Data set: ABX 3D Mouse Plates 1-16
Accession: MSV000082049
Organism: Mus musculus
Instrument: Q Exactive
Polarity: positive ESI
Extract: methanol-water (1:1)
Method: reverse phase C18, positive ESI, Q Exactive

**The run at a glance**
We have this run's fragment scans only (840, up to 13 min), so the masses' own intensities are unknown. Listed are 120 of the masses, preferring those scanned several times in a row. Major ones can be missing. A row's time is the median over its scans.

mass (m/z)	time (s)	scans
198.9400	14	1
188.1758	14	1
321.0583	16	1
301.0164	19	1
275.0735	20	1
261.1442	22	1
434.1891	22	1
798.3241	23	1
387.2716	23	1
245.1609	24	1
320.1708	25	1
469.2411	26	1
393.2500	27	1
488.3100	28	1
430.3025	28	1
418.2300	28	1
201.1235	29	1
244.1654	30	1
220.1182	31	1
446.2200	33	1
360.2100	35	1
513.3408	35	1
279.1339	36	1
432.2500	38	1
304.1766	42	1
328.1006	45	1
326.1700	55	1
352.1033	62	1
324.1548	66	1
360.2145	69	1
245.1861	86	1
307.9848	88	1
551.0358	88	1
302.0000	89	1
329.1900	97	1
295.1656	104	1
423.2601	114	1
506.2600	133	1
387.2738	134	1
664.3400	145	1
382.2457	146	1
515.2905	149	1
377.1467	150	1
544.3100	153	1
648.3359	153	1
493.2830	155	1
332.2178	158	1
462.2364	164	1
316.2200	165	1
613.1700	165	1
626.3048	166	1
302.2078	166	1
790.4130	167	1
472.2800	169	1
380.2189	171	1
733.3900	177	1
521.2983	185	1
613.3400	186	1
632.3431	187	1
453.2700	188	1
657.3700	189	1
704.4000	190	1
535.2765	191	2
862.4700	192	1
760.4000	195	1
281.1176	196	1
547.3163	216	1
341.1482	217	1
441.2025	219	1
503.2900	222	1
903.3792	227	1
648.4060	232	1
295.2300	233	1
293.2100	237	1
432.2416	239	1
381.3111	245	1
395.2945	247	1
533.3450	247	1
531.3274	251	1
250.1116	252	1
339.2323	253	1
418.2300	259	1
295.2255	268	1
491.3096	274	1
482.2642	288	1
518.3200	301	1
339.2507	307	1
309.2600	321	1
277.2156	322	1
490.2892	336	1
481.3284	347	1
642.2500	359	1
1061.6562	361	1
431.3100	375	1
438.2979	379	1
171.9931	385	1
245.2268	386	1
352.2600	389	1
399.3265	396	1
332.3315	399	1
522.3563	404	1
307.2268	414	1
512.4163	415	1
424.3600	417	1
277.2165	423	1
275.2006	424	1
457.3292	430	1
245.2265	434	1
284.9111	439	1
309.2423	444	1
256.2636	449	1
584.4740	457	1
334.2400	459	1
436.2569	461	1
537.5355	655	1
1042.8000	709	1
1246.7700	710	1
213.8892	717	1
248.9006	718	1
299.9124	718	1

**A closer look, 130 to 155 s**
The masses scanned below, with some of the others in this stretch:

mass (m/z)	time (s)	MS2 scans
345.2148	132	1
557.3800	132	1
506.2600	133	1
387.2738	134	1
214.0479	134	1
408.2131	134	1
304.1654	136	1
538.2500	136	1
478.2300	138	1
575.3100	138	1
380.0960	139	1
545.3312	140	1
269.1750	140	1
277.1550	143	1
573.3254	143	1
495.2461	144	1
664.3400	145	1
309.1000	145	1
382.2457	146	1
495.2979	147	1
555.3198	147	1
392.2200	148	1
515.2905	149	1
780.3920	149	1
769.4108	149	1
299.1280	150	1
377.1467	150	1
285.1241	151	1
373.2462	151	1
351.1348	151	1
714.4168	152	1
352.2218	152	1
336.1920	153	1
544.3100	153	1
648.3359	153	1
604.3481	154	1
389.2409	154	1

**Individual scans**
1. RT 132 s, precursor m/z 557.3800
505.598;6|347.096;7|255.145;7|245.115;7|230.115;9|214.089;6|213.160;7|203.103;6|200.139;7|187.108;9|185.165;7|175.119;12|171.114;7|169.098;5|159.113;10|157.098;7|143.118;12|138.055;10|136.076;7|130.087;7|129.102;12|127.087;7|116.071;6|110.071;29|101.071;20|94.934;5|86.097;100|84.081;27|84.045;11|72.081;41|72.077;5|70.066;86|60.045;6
Low-mass fragments fit 169.098 C8H13N2O2+, 157.098 C7H13N2O2+, 143.118 C7H15N2O+, 136.076 C8H10NO+, 130.087 C6H12NO2+, 127.087 C6H11N2O+, 116.071 C5H10NO2+, 110.071 C5H8N3+, 101.071 C4H9N2O+, 86.097 C5H12N+, 84.081 C5H10N+, 84.045 C4H6NO+, 72.081 C4H10N+, 70.066 C4H8N+, 60.045 C2H6NO+.

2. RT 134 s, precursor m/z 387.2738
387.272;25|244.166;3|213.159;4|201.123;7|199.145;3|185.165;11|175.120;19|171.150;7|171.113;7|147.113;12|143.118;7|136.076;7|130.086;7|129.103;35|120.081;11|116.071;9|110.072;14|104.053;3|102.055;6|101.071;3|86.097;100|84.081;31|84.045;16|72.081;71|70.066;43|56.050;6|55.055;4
Likely formula C17H34N6O4 ([M+H]+, ion C17H35N6O4+). Confidence 0.76.
Annotated peaks: 56.050: C3H6N+; 70.066: C4H8N+; 72.081: C4H10N+; 84.045: C4H6NO+; 84.081: C5H10N+; 86.097: C5H12N+; 102.055: C4H8NO2+; 110.072: C5H8N3+; 116.071: C5H10NO2+; 120.081: C8H10N+; 130.086: C6H12NO2+; 136.076: C8H10NO+; 143.118: C7H15N2O+; 147.113: C6H15N2O2+; 171.113: C8H15N2O2+; 171.150: C9H19N2O+; 175.120: C6H15N4O2+; 185.165: C10H21N2O+; 201.123: C9H17N2O3+; 387.272: precursor

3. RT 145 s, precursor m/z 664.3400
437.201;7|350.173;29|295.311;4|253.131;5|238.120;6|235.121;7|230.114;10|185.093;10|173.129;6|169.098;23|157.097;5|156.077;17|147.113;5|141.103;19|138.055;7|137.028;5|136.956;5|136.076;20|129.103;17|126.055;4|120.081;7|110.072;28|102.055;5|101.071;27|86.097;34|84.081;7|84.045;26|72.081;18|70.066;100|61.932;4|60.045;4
Ranked ion formulas (unconfirmed): C28H50N5O13+ 0.12. Low-mass fragments fit 173.129 C8H17N2O2+, 169.098 C8H13N2O2+, 157.097 C7H13N2O2+, 147.113 C6H15N2O2+, 141.103 C7H13N2O+, 138.055 C7H8NO2+, 136.076 C8H10NO+, 120.081 C8H10N+, 110.072 C5H8N3+, 101.071 C4H9N2O+, 86.097 C5H12N+, 84.081 C5H10N+, 84.045 C4H6NO+, 72.081 C4H10N+, 70.066 C4H8N+.

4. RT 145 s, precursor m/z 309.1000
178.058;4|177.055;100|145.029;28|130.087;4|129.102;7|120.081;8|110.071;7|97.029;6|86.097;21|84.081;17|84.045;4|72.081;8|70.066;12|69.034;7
Ranked ion formulas (unconfirmed): C15H18ClN2O3+ 0.23. Low-mass fragments fit 120.081 C8H10N+, 110.071 C5H8N3+, 97.029 C5H5O2+, 86.097 C5H12N+, 84.081 C5H10N+, 72.081 C4H10N+, 70.066 C4H8N+, 69.034 C4H5O+.

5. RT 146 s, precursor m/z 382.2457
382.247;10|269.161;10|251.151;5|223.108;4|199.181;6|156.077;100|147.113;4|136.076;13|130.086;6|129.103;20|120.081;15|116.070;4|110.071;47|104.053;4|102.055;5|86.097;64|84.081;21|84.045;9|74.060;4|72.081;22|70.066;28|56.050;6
Tentatively CCC(C)C(NC(=O)C(N)Cc1cnc[nH]1)C(=O)NC(CC(C)C)C(=O)O or a related isomer (C18H31N5O4, [M+H]+). Confidence 0.51. Likely class: Polypeptides.
Annotated peaks: 56.050: C3H6N+; 70.066: C4H8N+; 72.081: C4H10N+; 84.045: C4H6NO+; 84.081: C5H10N+; 86.097: C5H12N+; 102.055: C4H8NO2+; 110.071: C5H8N3+; 116.070: C5H10NO2+; 120.081: C8H10N+; 130.086: C6H12NO2+; 136.076: C8H10NO+; 147.113: C6H15N2O2+; 156.077: C6H10N3O2+; 199.181: C11H23N2O+; 223.108: C11H15N2O3+; 251.151: C12H19N4O2+; 269.161: C12H21N4O3+; 382.247: precursor

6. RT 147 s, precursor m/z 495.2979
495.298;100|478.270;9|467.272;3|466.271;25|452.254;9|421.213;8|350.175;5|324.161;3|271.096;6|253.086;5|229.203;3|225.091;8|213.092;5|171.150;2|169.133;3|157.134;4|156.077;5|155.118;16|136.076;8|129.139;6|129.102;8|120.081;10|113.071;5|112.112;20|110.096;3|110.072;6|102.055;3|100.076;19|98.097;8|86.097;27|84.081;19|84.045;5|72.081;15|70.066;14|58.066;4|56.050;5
Likely formula C28H38N4O4 ([M+H]+, ion C28H39N4O4+). Confidence 0.84.
Annotated peaks: 56.050: C3H6N+; 58.066: C3H8N+; 70.066: C4H8N+; 72.081: C4H10N+; 84.045: C4H6NO+; 84.081: C5H10N+; 86.097: C5H12N+; 98.097: C6H12N+; 100.076: C5H10NO+; 102.055: C4H8NO2+; 110.072: C5H8N3+; 110.096: C7H12N+; 112.112: C7H14N+; 113.071: C5H9N2O+; 120.081: C8H10N+; 129.139: C7H17N2+; 136.076: C8H10NO+; 155.118: C8H15N2O+; 156.077: C6H10N3O2+; 157.134: C8H17N2O+; 169.133: C9H17N2O+; 171.150: C9H19N2O+; 213.092: C14H13O2+; 225.091: C15H13O2+; 229.203: C11H25N4O+; 253.086: C16H13O3+; 324.161: C20H22NO3+; 350.175: C22H24NO3+; 421.213: C25H29N2O4+ (loss of C3H10N2); 452.254: C26H34N3O4+ (loss of C2H5N); 466.271: C27H36N3O4+ (loss of CH3N); 478.270: C28H36N3O4+ (loss of NH3); 495.298: precursor
Chance of each structure for C28H38N4O4 [M+H]+: 0.17 O=C1CC2NCCCNCCCCN(CCCN1)C(=O)CCc1ccc(O)c(c1)Oc1ccc2cc1 (in silico); 0.83 other

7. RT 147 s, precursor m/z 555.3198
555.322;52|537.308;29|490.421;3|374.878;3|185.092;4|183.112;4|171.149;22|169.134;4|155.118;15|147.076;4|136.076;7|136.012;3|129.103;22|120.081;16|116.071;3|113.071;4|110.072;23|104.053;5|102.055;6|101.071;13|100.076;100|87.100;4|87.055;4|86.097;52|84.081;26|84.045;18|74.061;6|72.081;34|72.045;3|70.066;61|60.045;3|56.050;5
Mass differences fit H2O to 537.308. Low-mass fragments fit 171.149 C9H19N2O+, 155.118 C8H15N2O+, 136.076 C8H10NO+, 120.081 C8H10N+, 110.072 C5H8N3+, 102.055 C4H8NO2+, 101.071 C4H9N2O+, 100.076 C5H10NO+, 86.097 C5H12N+, 84.081 C5H10N+, 84.045 C4H6NO+, 74.061 C3H8NO+, 72.081 C4H10N+, 70.066 C4H8N+.

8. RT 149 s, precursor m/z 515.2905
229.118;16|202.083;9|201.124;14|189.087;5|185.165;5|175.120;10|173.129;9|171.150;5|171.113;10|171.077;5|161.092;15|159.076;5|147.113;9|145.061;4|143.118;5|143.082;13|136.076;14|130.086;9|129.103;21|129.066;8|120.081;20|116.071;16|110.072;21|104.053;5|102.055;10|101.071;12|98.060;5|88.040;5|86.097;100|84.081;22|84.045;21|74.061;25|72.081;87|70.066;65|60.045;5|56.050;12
Ranked ion formulas (unconfirmed): C32H39N2O4+ 0.51. If right, neutral C32H38N2O4, [M+H]+. If C32H39N2O4+: fragments: 229.118 C10H17N2O4+, 201.124 C9H17N2O3+, 189.087 C7H13N2O4+, 185.165 C10H21N2O+, 173.129 C8H17N2O2+, 171.150 C9H19N2O+, 171.113 C8H15N2O2+, 171.077 C7H11N2O3+, 161.092 C6H13N2O3+, 159.076 C6H11N2O3+, 147.113 C6H15N2O2+, 145.061 C5H9N2O3+, 143.118 C7H15N2O+, 143.082 C6H11N2O2+, 136.076 C8H10NO+, 130.086 C6H12NO2+, 129.066 C5H9N2O2+, 120.081 C8H10N+, 116.071 C5H10NO2+, 102.055 C4H8NO2+, 101.071 C4H9N2O+, 98.060 C5H8NO+, 88.040 C3H6NO2+, 86.097 C5H12N+, 84.081 C5H10N+, 84.045 C4H6NO+, 74.061 C3H8NO+, 72.081 C4H10N+, 70.066 C4H8N+, 60.045 C2H6NO+, 56.050 C3H6N+.

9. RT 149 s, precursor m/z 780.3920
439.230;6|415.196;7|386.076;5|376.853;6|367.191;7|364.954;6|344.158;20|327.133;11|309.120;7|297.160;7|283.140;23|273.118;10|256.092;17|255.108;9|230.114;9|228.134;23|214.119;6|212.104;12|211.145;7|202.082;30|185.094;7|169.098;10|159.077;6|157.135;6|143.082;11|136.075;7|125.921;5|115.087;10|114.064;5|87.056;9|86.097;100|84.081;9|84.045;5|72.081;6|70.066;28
Ion formula probably C34H54N9O12+. Confidence 0.58.
Annotated peaks: 70.066: C4H8N+; 72.081: C4H10N+; 84.045: C4H6NO+; 84.081: C5H10N+; 86.097: C5H12N+; 87.056: C3H7N2O+; 115.087: C5H11N2O+; 136.075: C8H10NO+; 143.082: C6H11N2O2+; 159.077: C6H11N2O3+; 169.098: C8H13N2O2+; 202.082: C7H12N3O4+; 211.145: C11H19N2O2+; 212.104: C9H14N3O3+; 214.119: C9H16N3O3+; 228.134: C10H18N3O3+; 230.114: C9H16N3O4+; 256.092: C8H12N6O4+•; 273.118: C9H21O9+; 297.160: C18H21N2O2+; 415.196: C20H31O9+

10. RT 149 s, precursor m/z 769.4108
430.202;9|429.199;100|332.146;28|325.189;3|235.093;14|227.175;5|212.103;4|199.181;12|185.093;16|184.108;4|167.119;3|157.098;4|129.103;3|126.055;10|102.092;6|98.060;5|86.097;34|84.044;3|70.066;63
Low-mass fragments fit 126.055 C6H8NO2+, 102.092 C5H12NO+, 98.060 C5H8NO+, 86.097 C5H12N+, 70.066 C4H8N+.

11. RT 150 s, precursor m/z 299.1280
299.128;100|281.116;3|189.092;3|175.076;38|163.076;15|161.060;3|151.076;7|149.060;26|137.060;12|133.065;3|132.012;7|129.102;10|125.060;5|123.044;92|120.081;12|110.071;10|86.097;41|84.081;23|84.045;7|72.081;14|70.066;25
Ranked ion formulas (unconfirmed): C11H19N6O2S+ 0.43. Low-mass fragments fit 125.060 C7H9O2+, 123.044 C7H7O2+, 120.081 C8H10N+, 110.071 C5H8N3+, 86.097 C5H12N+, 84.081 C5H10N+, 84.045 C4H6NO+, 72.081 C4H10N+, 70.066 C4H8N+.

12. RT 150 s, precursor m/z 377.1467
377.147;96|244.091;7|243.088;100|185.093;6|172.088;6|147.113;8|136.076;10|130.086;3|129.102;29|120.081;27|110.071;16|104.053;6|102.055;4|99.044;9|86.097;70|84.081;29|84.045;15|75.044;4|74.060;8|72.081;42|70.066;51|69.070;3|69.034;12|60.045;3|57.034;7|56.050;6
Likely Riboflavin, Cc1cc2nc3c(=O)[nH]c(=O)nc-3n(CC(O)C(O)C(O)CO)c2cc1C (C17H20N4O6, [M+H]+). Confidence 0.86. Likely class: Pteridines and derivatives.
Annotated peaks: 56.050: C3H6N+; 57.034: C3H5O+; 69.034: C4H5O+; 70.066: C4H8N+; 72.081: C4H10N+; 74.060: C3H8NO+; 84.045: C4H6NO+; 84.081: C5H10N+; 86.097: C5H12N+; 99.044: C5H7O2+; 110.071: C5H8N3+; 120.081: C8H10N+; 136.076: C8H10NO+; 147.113: C6H15N2O2+; 172.088: C10H10N3+; 185.093: C8H13N2O3+; 243.088: C12H11N4O2+; 377.147: precursor
Chance of each structure for C17H20N4O6 [M+H]+: 0.86 Riboflavin, Cc1cc2nc3c(=O)[nH]c(=O)nc-3n(CC(O)C(O)C(O)CO)c2cc1C; 0.14 other

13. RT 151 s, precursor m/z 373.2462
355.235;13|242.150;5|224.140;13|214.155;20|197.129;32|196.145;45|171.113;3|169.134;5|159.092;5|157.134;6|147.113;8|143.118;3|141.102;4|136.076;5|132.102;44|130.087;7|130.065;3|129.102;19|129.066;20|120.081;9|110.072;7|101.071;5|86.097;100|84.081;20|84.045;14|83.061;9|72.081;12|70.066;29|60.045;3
Likely formula C17H32N4O5 ([M+H]+, ion C17H33N4O5+). Confidence 0.98.
Annotated peaks: 70.066: C4H8N+; 72.081: C4H10N+; 83.061: C4H7N2+; 84.045: C4H6NO+; 84.081: C5H10N+; 86.097: C5H12N+; 101.071: C4H9N2O+; 110.072: C5H8N3+; 120.081: C8H10N+; 129.066: C5H9N2O2+; 130.087: C6H12NO2+; 132.102: C6H14NO2+; 136.076: C8H10NO+; 147.113: C6H15N2O2+; 157.134: C8H17N2O+; 159.092: C10H11N2+; 169.134: C9H17N2O+; 196.145: C10H18N3O+; 197.129: C10H17N2O2+; 214.155: C10H20N3O2+; 224.140: C11H18N3O2+; 242.150: C11H20N3O3+; 355.235: C17H31N4O4+ (loss of H2O)
Chance of each structure for C17H32N4O5 [M+H]+: 0.08 Gln-Ile-Leu, CCC(C)C(NC(=O)C(N)CCC(N)=O)C(=O)NC(CC(C)C)C(=O)O; 0.05 Gln-Leu-Ile, CCC(C)C(NC(=O)C(CC(C)C)NC(=O)C(N)CCC(N)=O)C(=O)O; 0.05 Gln-Leu-Leu, CC(C)CC(NC(=O)C(CC(C)C)NC(=O)C(N)CCC(N)=O)C(=O)O; 0.82 other

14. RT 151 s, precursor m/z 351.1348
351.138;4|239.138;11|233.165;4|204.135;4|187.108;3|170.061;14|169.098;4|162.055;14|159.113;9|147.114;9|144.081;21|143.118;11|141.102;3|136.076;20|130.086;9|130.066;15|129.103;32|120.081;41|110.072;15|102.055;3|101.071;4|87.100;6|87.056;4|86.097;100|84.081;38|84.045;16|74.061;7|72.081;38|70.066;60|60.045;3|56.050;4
Ion formula probably C20H19N2O4+. Another ion of the same compound would help confirm this. Confidence 0.59.
Annotated peaks: 56.050: C3H6N+; 70.066: C4H8N+; 72.081: C4H10N+; 74.061: C3H8NO+; 84.045: C4H6NO+; 84.081: C5H10N+; 87.056: C3H7N2O+; 120.081: C8H10N+; 130.066: C9H8N+; 130.086: C6H12NO2+; 136.076: C8H10NO+; 144.081: C10H10N+; 162.055: C9H8NO2+; 170.061: C11H8NO+; 351.138: precursor

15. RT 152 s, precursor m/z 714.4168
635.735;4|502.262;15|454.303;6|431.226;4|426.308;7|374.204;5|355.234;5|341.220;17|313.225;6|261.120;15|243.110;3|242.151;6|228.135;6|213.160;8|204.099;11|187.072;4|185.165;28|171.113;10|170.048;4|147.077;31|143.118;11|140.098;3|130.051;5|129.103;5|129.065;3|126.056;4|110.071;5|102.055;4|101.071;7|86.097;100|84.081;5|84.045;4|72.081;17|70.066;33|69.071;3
Ion formula probably C31H56N9O10+. Confidence 0.69.
Annotated peaks: 70.066: C4H8N+; 72.081: C4H10N+; 84.045: C4H6NO+; 84.081: C5H10N+; 86.097: C5H12N+; 101.071: C4H9N2O+; 110.071: C5H8N3+; 130.051: C5H8NO3+; 143.118: C7H15N2O+; 147.077: C5H11N2O3+; 171.113: C8H15N2O2+; 185.165: C10H21N2O+; 204.099: C8H10N7+; 213.160: C11H21N2O2+; 228.135: C10H18N3O3+; 242.151: C11H20N3O3+; 313.225: C15H29N4O3+; 502.262: C20H36N7O8+

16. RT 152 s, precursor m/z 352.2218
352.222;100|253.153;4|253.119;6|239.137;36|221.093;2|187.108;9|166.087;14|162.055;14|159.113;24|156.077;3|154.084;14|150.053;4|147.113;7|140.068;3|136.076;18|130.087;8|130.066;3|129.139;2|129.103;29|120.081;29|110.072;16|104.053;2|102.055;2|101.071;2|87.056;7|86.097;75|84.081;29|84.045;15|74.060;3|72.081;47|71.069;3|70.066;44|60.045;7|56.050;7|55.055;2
Likely formula C16H31N3O4 ([M+Na]+, ion C16H31N3NaO4+). Confidence 0.74.
Annotated peaks: 56.050: C3H6N+; 60.045: C2H6NO+; 70.066: C4H8N+; 72.081: C4H10N+; 84.045: C4H6NO+; 84.081: C5H10N+; 86.097: C5H12N+; 87.056: C3H7N2O+; 110.072: C5H8N3+; 120.081: C8H10N+; 130.087: C6H12NO2+; 136.076: C8H10NO+; 140.068: C5H11NNaO2+; 147.113: C6H15N2O2+; 150.053: C6H9NNaO2+; 154.084: C6H13NNaO2+; 159.113: C7H15N2O2+; 162.055: C9H8NO2+; 166.087: C9H12NO2+; 187.108: C8H15N2O3+; 239.137: C10H20N2NaO3+; 253.153: C11H22N2NaO3+ (loss of C5H9NO); 352.222: precursor
Chance of each structure for C16H31N3O4 [M+Na]+: 0.10 Val-Val-Ile, CCC(C)C(NC(=O)C(NC(=O)C(N)C(C)C)C(C)C)C(=O)O; 0.03 Val-Val-Leu, CC(C)CC(NC(=O)C(NC(=O)C(N)C(C)C)C(C)C)C(=O)O; 0.87 other

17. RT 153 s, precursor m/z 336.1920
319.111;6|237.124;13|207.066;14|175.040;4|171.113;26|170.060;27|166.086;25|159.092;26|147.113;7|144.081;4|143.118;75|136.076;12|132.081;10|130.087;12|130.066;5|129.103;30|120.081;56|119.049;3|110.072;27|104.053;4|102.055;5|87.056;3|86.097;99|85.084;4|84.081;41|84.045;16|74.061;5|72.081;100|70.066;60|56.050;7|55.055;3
Likely formula C17H25N3O4 ([M+H]+, ion C17H26N3O4+). Confidence 1.00. Likely class: Polypeptides.
Annotated peaks: 56.050: C3H6N+; 70.066: C4H8N+; 72.081: C4H10N+; 74.061: C3H8NO+; 84.045: C4H6NO+; 84.081: C5H10N+; 86.097: C5H12N+; 102.055: C4H8NO2+; 110.072: C5H8N3+; 120.081: C8H10N+; 130.066: C9H8N+; 130.087: C6H12NO2+; 132.081: C9H10N+; 136.076: C8H10NO+; 143.118: C7H15N2O+; 147.113: C6H15N2O2+; 159.092: C10H11N2+; 166.086: C9H12NO2+; 170.060: C11H8NO+; 171.113: C8H15N2O2+; 207.066: C11H11O4+; 237.124: C12H17N2O3+ (loss of C5H9NO)
Chance of each structure for C17H25N3O4 [M+H]+: 0.08 Gly-Leu-Phe, CC(C)CC(NC(=O)CN)C(=O)NC(Cc1ccccc1)C(=O)O; 0.06 Ala-Val-Phe, CC(N)C(=O)NC(C(=O)NC(Cc1ccccc1)C(=O)O)C(C)C; 0.04 Val-Ala-Phe, CC(NC(=O)C(N)C(C)C)C(=O)NC(Cc1ccccc1)C(=O)O; 0.82 other

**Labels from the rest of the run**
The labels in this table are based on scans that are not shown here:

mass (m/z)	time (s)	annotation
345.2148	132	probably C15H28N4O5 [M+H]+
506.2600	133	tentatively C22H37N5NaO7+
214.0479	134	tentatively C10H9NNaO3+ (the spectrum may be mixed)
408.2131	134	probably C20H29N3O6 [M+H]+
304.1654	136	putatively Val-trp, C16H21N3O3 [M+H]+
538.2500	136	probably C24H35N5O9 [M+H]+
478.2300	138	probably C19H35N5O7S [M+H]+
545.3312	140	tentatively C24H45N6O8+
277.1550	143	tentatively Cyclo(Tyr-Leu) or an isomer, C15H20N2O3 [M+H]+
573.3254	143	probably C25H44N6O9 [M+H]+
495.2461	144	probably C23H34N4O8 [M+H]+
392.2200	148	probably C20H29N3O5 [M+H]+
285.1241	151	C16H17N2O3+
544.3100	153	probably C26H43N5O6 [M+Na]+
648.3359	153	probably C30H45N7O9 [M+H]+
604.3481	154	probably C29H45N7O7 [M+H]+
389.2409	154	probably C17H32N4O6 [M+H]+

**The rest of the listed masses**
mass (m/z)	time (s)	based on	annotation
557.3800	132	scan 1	no label
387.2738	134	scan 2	probably C17H34N6O4 [M+H]+
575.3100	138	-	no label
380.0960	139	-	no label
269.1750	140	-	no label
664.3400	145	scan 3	no label
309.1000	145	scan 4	no label
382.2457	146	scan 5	tentatively CCC(C)C(NC(=O)C(N)Cc1cnc[nH]1)C(=O)NC(CC(C)C)C(=O)O or an isomer, C18H31N5O4 [M+H]+
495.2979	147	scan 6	probably C28H38N4O4 [M+H]+
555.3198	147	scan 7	no label
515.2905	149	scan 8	no label
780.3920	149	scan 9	tentatively C34H54N9O12+
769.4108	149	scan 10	no label
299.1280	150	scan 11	no label
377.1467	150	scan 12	likely Riboflavin, C17H20N4O6 [M+H]+
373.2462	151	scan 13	probably C17H32N4O5 [M+H]+
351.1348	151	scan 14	tentatively C20H19N2O4+
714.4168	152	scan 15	tentatively C31H56N9O10+
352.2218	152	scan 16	probably C16H31N3O4 [M+Na]+
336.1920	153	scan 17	probably C17H25N3O4 [M+H]+